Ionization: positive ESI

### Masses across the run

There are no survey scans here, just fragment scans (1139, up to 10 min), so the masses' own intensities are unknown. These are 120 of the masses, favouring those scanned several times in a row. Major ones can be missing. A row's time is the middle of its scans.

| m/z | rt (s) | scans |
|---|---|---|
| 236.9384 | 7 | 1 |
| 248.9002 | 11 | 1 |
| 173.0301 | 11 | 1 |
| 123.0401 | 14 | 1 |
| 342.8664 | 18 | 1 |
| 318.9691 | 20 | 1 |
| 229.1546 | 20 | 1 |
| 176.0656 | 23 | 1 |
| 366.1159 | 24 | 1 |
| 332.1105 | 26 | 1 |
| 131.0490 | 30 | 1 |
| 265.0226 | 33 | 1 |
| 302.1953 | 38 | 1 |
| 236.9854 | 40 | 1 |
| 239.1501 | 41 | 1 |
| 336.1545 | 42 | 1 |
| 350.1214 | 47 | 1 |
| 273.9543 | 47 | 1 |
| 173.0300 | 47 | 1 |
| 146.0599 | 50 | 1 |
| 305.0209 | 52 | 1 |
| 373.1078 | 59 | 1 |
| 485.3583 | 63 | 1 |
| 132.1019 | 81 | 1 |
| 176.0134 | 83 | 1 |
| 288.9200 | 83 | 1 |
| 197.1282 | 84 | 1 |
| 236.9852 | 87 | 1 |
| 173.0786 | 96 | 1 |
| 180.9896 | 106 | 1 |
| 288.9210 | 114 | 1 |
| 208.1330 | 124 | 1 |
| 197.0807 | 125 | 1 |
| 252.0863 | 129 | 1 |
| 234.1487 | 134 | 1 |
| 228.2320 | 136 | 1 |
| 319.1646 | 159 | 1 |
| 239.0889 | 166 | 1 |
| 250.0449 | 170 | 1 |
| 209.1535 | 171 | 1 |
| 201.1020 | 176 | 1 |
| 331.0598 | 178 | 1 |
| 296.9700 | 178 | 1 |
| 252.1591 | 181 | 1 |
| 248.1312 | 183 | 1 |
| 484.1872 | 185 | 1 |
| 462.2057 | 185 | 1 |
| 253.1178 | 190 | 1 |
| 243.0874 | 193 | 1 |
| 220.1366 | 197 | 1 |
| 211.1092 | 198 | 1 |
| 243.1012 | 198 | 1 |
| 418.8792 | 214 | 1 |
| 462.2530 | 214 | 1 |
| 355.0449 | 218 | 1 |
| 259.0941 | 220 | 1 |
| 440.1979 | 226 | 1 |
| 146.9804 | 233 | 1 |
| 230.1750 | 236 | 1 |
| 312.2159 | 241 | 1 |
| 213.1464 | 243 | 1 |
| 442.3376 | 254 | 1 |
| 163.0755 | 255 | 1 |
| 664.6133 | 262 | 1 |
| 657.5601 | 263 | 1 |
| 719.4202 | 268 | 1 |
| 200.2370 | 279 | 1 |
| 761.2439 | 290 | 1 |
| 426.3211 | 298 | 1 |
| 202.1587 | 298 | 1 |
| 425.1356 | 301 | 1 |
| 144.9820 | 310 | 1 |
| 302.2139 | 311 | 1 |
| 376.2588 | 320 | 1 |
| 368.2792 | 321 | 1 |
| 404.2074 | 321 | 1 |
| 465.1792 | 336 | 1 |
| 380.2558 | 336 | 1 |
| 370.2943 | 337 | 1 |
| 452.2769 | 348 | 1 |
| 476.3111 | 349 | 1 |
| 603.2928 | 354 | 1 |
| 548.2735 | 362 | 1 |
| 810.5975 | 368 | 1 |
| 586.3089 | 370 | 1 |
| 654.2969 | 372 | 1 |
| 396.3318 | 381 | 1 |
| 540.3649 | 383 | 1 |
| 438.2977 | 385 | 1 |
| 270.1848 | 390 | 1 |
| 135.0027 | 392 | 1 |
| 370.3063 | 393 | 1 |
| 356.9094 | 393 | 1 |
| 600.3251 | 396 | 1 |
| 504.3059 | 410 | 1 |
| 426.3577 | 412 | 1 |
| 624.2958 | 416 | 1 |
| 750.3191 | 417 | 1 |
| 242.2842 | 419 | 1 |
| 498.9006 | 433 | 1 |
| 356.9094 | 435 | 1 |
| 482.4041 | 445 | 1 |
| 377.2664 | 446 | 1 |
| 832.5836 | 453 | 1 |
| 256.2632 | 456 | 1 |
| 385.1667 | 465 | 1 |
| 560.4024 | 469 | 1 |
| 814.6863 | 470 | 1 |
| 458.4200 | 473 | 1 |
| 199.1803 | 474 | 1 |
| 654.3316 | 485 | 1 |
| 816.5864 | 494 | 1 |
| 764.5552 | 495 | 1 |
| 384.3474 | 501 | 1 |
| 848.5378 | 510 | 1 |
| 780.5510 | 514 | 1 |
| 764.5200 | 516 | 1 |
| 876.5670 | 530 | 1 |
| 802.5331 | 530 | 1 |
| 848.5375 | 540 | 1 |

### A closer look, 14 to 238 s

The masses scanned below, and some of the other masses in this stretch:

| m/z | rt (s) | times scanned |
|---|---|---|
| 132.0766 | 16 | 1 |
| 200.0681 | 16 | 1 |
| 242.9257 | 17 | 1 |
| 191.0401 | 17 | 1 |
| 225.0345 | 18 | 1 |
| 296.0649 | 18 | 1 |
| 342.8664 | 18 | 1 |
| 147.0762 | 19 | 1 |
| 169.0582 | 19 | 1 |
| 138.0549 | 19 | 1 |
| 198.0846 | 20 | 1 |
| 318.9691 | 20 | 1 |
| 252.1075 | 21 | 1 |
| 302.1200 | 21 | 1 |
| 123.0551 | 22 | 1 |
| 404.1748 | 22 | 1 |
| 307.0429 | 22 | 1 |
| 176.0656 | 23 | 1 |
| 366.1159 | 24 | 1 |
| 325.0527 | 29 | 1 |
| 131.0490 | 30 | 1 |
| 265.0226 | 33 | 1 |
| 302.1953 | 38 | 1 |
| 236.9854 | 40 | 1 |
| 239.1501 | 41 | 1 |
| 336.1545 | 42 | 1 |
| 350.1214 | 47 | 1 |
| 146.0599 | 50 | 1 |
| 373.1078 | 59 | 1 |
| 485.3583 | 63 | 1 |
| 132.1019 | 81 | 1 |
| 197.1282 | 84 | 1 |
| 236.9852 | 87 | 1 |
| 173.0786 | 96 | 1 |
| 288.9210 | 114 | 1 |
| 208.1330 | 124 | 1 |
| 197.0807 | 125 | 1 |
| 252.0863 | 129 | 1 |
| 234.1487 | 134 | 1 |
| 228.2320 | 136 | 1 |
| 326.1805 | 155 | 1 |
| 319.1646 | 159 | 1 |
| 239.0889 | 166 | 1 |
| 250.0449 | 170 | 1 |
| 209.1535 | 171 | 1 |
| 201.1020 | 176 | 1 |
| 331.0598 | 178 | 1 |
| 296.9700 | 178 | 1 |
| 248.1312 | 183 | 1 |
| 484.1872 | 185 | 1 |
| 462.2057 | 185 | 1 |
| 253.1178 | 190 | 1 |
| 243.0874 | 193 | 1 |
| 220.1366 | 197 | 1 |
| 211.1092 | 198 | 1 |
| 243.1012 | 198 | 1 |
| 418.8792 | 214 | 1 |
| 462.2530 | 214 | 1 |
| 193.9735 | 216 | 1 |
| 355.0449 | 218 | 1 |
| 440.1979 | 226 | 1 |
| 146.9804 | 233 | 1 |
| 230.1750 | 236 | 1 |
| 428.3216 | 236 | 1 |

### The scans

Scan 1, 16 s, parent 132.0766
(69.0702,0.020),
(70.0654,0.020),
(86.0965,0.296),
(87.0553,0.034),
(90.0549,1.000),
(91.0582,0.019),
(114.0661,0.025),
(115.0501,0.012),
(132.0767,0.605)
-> [M+H]+ of C4H9N3O2, probably Creatine, CN(CC(=O)O)C(=N)N. Class: Carboxylic acids and derivatives.
Candidates for C4H9N3O2 [M+H]+, with the chance of each:
  Creatine, CN(CC(=O)O)C(=N)N: 0.89
  something else: 0.11

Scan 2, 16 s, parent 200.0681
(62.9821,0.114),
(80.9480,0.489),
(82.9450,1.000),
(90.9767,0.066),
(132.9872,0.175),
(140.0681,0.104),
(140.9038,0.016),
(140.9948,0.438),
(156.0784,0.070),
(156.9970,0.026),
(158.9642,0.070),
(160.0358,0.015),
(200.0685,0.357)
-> Ion formula C7H15KNO3+; adduct and structure open. Another ion of the same compound would help confirm this. Some main peaks are unassigned, so the spectrum may be mixed.

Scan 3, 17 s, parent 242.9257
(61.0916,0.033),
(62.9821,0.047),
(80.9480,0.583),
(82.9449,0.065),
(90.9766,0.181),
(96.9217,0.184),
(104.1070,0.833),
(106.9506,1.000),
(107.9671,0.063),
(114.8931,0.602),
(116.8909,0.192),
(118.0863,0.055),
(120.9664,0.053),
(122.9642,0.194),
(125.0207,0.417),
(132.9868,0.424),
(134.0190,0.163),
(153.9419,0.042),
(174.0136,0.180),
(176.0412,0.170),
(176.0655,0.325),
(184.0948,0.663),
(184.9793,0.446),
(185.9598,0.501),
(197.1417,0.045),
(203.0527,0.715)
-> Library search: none. Formula: undetermined.

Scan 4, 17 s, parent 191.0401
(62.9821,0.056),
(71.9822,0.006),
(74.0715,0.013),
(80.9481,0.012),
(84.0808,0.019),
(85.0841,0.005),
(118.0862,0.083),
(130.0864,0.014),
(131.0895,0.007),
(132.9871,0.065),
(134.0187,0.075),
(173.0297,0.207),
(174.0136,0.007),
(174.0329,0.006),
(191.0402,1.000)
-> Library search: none. Formula: undetermined. Precursor loses H2O to 173.0297.

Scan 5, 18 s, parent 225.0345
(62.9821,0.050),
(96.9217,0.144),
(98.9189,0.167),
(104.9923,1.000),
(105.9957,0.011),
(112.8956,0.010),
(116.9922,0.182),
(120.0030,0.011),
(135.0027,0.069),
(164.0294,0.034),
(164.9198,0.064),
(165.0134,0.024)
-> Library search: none. Tentative formulas, best first: C7H14O4PS+ 0.10.

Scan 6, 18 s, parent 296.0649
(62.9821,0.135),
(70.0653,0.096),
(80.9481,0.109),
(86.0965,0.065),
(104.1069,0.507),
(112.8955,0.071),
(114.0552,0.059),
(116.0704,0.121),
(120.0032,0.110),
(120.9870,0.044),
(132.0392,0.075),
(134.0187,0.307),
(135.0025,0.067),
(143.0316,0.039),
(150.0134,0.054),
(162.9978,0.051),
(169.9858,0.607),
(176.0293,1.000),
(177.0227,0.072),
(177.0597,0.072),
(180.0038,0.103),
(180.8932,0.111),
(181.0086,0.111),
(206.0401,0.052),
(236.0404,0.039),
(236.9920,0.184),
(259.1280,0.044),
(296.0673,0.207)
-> Tentative composition C8H20KNO6P+. Some main peaks are unassigned, so the spectrum may be mixed.

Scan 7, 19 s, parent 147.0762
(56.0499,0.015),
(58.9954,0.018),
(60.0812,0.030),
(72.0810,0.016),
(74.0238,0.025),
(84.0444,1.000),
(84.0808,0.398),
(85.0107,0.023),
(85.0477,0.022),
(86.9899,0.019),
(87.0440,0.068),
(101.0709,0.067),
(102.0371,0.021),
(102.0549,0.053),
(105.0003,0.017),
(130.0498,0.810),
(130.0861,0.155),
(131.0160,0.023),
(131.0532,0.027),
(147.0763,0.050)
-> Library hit: Glutamine; C5H10N2O3; [M+H]+; N=C(O)CCC(N)C(=O)O. (Organic acids and derivatives > Carboxylic acids and derivatives)

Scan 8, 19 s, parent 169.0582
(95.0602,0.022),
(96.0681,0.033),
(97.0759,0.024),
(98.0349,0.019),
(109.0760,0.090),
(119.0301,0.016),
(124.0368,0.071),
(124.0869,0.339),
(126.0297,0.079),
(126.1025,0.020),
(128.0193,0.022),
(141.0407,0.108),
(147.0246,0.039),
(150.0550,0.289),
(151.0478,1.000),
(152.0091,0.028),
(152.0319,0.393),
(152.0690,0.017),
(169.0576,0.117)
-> Elutes with scan 7, and together they fit one molecule, C5H10N2O3, as [M+H]+ there and [M+Na]+ here. [M+Na]+ of C5H10N2O3, probably Glutamine, NC(=O)CCC(N)C(=O)O. Class: Carboxylic acids and derivatives.
Candidates for C5H10N2O3 [M+Na]+, with the chance of each:
  Glutamine, NC(=O)CCC(N)C(=O)O: 0.82
  something else: 0.18

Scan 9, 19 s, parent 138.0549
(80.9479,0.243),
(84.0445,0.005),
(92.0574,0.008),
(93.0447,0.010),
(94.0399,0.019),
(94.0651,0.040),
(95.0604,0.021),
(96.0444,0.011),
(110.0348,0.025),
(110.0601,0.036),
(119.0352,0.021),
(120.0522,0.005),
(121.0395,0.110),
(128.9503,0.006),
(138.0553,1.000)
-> Tentative composition C7H8NO2+.

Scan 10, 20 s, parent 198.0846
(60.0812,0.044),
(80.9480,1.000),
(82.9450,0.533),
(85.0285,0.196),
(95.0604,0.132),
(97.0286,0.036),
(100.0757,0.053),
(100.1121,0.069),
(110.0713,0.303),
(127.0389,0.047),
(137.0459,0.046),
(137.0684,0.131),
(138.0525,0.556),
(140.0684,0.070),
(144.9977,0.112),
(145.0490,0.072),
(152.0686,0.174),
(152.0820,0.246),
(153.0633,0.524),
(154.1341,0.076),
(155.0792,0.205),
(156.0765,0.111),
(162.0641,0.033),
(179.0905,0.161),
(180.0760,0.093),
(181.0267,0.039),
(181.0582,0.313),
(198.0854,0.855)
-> Citrulline, NC(=O)NCCCC(N)C(=O)O; C6H13N3O3, [M+Na]+. No standard was run. Class: Carboxylic acids and derivatives.
Candidates for C6H13N3O3 [M+Na]+, with the chance of each:
  Citrulline, NC(=O)NCCCC(N)C(=O)O: 0.91
  something else: 0.09

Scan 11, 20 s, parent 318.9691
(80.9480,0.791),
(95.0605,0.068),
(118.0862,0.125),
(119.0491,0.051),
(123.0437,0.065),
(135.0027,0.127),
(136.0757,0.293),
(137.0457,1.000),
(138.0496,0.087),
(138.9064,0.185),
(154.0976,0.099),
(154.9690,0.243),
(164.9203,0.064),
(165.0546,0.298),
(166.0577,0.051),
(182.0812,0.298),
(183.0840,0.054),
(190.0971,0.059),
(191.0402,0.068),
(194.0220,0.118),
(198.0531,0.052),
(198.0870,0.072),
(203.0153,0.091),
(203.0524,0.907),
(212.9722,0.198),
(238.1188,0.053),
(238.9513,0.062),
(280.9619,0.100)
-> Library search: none. Formula: undetermined. Precursor loses C6H12O6 to 138.9064. By mass alone: 118.0862 C5H12NO2+, 95.0605 C5H7N2+.

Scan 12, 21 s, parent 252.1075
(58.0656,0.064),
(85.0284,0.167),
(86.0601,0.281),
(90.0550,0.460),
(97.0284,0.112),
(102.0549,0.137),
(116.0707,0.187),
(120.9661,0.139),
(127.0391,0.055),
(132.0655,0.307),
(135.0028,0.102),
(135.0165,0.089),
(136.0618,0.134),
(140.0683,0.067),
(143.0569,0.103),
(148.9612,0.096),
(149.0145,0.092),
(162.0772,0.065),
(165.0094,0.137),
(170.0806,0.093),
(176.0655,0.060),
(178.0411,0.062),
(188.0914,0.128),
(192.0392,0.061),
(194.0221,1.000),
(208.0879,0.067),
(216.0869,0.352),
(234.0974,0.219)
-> Ion C9H18NO7+, likely [M+H]+ of C9H17NO7; structure open.
Candidates for C9H17NO7 [M+H]+, with the chance of each:
  CC(NC(C=O)C(O)C(O)C(O)CO)C(=O)O: 0.32
  N-(1-deoxy-fructopyranos-1-yl)-alanine betaine, CC(NCC1(O)OCC(O)C(O)C1O)C(=O)O: 0.14
  N-(1-Deoxy-1-fructosyl)alanine, CC(NCC1(O)OC(CO)C(O)C1O)C(=O)O: 0.11
  something else: 0.43

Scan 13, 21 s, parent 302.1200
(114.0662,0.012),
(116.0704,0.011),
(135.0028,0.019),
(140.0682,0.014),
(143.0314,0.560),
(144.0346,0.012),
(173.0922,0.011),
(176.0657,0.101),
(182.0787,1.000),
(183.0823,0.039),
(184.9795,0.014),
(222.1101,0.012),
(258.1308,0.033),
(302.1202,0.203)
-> [M+Na]+ of C11H21NO7, probably CC(C)C(NC(C=O)C(O)C(O)C(O)CO)C(=O)O. This scan alone may not settle the call.
Candidates for C11H21NO7 [M+Na]+, with the chance of each:
  CC(C)C(NC(C=O)C(O)C(O)C(O)CO)C(=O)O: 0.72
  something else: 0.28

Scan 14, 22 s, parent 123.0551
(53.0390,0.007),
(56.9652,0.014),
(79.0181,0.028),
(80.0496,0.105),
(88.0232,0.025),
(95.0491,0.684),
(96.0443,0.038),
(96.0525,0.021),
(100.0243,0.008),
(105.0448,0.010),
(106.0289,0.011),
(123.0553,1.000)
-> Ion formula C6H7N2O+; adduct and structure open.

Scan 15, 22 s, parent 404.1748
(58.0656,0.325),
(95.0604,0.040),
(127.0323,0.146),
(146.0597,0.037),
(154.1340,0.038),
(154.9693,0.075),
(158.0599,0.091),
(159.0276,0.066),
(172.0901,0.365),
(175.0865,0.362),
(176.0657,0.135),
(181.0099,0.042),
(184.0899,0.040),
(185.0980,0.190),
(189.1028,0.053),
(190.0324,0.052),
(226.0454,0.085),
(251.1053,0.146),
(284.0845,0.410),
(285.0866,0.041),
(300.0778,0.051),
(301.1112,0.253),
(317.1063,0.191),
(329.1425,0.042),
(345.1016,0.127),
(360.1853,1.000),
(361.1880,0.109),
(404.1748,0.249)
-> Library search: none. Formula: undetermined. Precursor loses CO2 to 360.1853, C3H9N to 345.1016. By mass alone: 58.0656 C3H8N+.

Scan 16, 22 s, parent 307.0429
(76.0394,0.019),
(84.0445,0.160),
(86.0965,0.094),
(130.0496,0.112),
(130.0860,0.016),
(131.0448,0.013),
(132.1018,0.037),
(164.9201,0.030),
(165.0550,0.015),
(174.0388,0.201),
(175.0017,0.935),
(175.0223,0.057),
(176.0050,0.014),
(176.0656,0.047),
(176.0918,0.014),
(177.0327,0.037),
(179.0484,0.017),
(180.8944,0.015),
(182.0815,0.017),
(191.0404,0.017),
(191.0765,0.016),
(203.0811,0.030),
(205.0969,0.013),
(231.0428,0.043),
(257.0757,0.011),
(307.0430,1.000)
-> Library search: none. Formula: undetermined. Precursor loses C5H8O4 to 175.0017. By mass alone: 130.0496 C5H8NO3+, 86.0965 C5H12N+, 84.0445 C4H6NO+. Commonly read as 84.0445 (glutamate or glutamine fragment), though other structures fit.

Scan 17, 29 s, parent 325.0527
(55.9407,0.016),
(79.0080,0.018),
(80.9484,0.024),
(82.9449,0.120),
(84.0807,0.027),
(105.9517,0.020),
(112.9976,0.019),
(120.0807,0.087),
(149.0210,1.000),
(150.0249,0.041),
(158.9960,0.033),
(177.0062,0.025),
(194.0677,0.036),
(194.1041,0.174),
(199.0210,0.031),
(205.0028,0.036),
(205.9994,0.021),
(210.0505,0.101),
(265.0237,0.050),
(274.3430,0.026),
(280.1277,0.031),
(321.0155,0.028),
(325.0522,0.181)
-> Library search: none. Formula: undetermined. Precursor loses C6H8O6 to 149.0210. By mass alone: 120.0807 C8H10N+.

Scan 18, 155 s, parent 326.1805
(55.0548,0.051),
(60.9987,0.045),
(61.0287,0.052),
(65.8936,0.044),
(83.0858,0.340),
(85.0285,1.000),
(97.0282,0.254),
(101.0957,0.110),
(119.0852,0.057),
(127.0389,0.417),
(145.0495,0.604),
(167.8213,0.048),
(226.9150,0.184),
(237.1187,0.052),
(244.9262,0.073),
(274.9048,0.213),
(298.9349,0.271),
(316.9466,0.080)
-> Ion C13H28NO8+, likely [M+NH4]+ of C13H24O8; structure open. Class: Fatty Acyls.

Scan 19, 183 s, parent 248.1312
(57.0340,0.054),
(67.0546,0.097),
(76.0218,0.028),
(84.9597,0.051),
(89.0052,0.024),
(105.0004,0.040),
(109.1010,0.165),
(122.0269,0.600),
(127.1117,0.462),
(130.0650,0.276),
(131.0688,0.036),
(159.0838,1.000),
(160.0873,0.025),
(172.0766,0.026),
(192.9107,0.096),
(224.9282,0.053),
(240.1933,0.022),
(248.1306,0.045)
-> Ion C11H22NO3S+, likely [M+H]+ of C11H21NO3S; structure open. Class: Carboxylic acids and derivatives.
Candidates for C11H21NO3S [M+H]+, with the chance of each:
  CCCCCC(=O)CCSCC(N)C(=O)O (in silico): 0.10
  something else: 0.90

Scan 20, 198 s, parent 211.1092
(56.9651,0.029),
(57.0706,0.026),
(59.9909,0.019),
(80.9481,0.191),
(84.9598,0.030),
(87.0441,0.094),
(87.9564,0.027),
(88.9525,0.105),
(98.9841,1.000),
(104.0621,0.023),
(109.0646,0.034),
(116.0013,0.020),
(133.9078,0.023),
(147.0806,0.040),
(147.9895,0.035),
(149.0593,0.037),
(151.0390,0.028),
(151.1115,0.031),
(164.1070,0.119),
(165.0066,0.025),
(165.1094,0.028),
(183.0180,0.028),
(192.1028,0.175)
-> Ion C8H20O4P+, likely [M+H]+ of C8H19O4P; structure open. Class: Organic phosphoric acids and derivatives.
Candidates for C8H19O4P [M+H]+, with the chance of each:
  Di-n-butyl phosphate, CCCCOP(=O)(O)OCCCC: 0.26
  something else: 0.74

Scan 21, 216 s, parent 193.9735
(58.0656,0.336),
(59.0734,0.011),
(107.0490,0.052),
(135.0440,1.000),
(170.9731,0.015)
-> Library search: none. Formula: undetermined.

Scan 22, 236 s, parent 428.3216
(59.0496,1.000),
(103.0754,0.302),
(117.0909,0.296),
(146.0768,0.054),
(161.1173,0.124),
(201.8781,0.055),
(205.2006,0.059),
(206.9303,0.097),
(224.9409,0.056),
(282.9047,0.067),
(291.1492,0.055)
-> Ion C20H46NO8+, likely [M+NH4]+ of C20H42O8; structure open. Class: Organooxygen compounds.
Candidates for C20H42O8 [M+NH4]+, with the chance of each:
  CC(O)COC(C)COC(C)COC(C)COC(C)COC(C)COCCO (in silico): 0.13
  CC(CO)OCC(C)OCC(C)OCC(C)OCC(C)OCC(C)OCCO (in silico): 0.04
  something else: 0.83

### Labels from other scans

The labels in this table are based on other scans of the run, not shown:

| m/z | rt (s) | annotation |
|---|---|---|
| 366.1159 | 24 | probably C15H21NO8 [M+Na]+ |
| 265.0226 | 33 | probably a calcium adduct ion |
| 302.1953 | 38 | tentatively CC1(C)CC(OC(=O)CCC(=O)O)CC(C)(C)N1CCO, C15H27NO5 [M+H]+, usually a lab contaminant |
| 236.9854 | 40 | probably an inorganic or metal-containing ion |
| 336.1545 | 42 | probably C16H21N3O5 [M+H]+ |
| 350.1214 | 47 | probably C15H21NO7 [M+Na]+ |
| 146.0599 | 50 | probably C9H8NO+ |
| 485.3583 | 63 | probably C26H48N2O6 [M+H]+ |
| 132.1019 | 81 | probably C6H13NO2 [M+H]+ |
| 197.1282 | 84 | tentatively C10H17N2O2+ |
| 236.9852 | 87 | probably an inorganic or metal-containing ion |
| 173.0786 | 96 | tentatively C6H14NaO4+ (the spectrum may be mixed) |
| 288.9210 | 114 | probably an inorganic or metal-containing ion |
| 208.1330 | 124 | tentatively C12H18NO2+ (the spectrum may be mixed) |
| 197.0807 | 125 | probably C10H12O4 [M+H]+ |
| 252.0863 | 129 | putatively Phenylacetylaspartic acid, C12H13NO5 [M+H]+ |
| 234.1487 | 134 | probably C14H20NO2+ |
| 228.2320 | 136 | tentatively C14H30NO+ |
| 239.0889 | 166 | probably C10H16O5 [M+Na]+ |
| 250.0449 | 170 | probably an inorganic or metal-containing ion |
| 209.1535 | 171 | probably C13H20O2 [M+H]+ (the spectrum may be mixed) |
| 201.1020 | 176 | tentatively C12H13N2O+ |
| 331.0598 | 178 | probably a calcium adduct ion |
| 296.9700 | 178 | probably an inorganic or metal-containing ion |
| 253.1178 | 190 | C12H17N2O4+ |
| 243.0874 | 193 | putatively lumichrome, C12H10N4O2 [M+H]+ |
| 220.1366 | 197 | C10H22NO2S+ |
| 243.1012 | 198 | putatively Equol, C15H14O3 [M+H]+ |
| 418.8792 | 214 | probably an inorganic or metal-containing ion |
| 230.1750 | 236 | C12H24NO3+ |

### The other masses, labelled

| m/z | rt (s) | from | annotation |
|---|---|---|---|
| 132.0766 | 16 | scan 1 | likely Creatine, C4H9N3O2 [M+H]+ |
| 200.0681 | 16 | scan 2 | probably C7H15KNO3+ (the spectrum may be mixed) |
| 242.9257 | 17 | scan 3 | unlabelled |
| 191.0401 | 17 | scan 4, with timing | probably [M+2Na-H]+ of the molecule that gives 147.0762 (putatively Glutamine) |
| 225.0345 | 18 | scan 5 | unlabelled |
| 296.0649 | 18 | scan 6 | tentatively C8H20KNO6P+ (the spectrum may be mixed) |
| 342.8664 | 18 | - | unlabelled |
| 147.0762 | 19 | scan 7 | putatively Glutamine, C5H10N2O3 [M+H]+ |
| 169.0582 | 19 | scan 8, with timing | probably [M+Na]+ of the molecule that gives 147.0762 (putatively Glutamine) |
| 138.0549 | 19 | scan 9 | tentatively C7H8NO2+ |
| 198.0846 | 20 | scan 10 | Citrulline, C6H13N3O3 [M+Na]+ |
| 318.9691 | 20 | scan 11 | unlabelled |
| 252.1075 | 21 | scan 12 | probably C9H17NO7 [M+H]+ |
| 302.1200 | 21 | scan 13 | likely CC(C)C(NC(C=O)C(O)C(O)C(O)CO)C(=O)O, C11H21NO7 [M+Na]+ |
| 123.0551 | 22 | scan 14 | probably C6H7N2O+ |
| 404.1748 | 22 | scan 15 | unlabelled |
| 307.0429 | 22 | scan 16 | unlabelled |
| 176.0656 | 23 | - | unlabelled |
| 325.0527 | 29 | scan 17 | unlabelled |
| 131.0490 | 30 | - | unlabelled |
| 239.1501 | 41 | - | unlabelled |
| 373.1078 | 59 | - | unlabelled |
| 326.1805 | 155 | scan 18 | probably C13H24O8 [M+NH4]+ |
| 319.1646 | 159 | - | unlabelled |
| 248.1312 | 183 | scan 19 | probably C11H21NO3S [M+H]+ |
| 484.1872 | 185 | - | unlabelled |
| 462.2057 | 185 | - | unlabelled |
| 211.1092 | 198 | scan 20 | probably C8H19O4P [M+H]+ |
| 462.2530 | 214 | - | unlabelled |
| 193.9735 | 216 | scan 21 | unlabelled |
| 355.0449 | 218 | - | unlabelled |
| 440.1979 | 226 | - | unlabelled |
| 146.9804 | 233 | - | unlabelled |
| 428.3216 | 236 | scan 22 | probably C20H42O8 [M+NH4]+ |

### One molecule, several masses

- At 19 s, 3 masses probably come from one molecule, putatively Glutamine (C5H10N2O3): 147.0762 [M+H]+, 169.0582 [M+Na]+ and 191.0401 [M+2Na-H]+.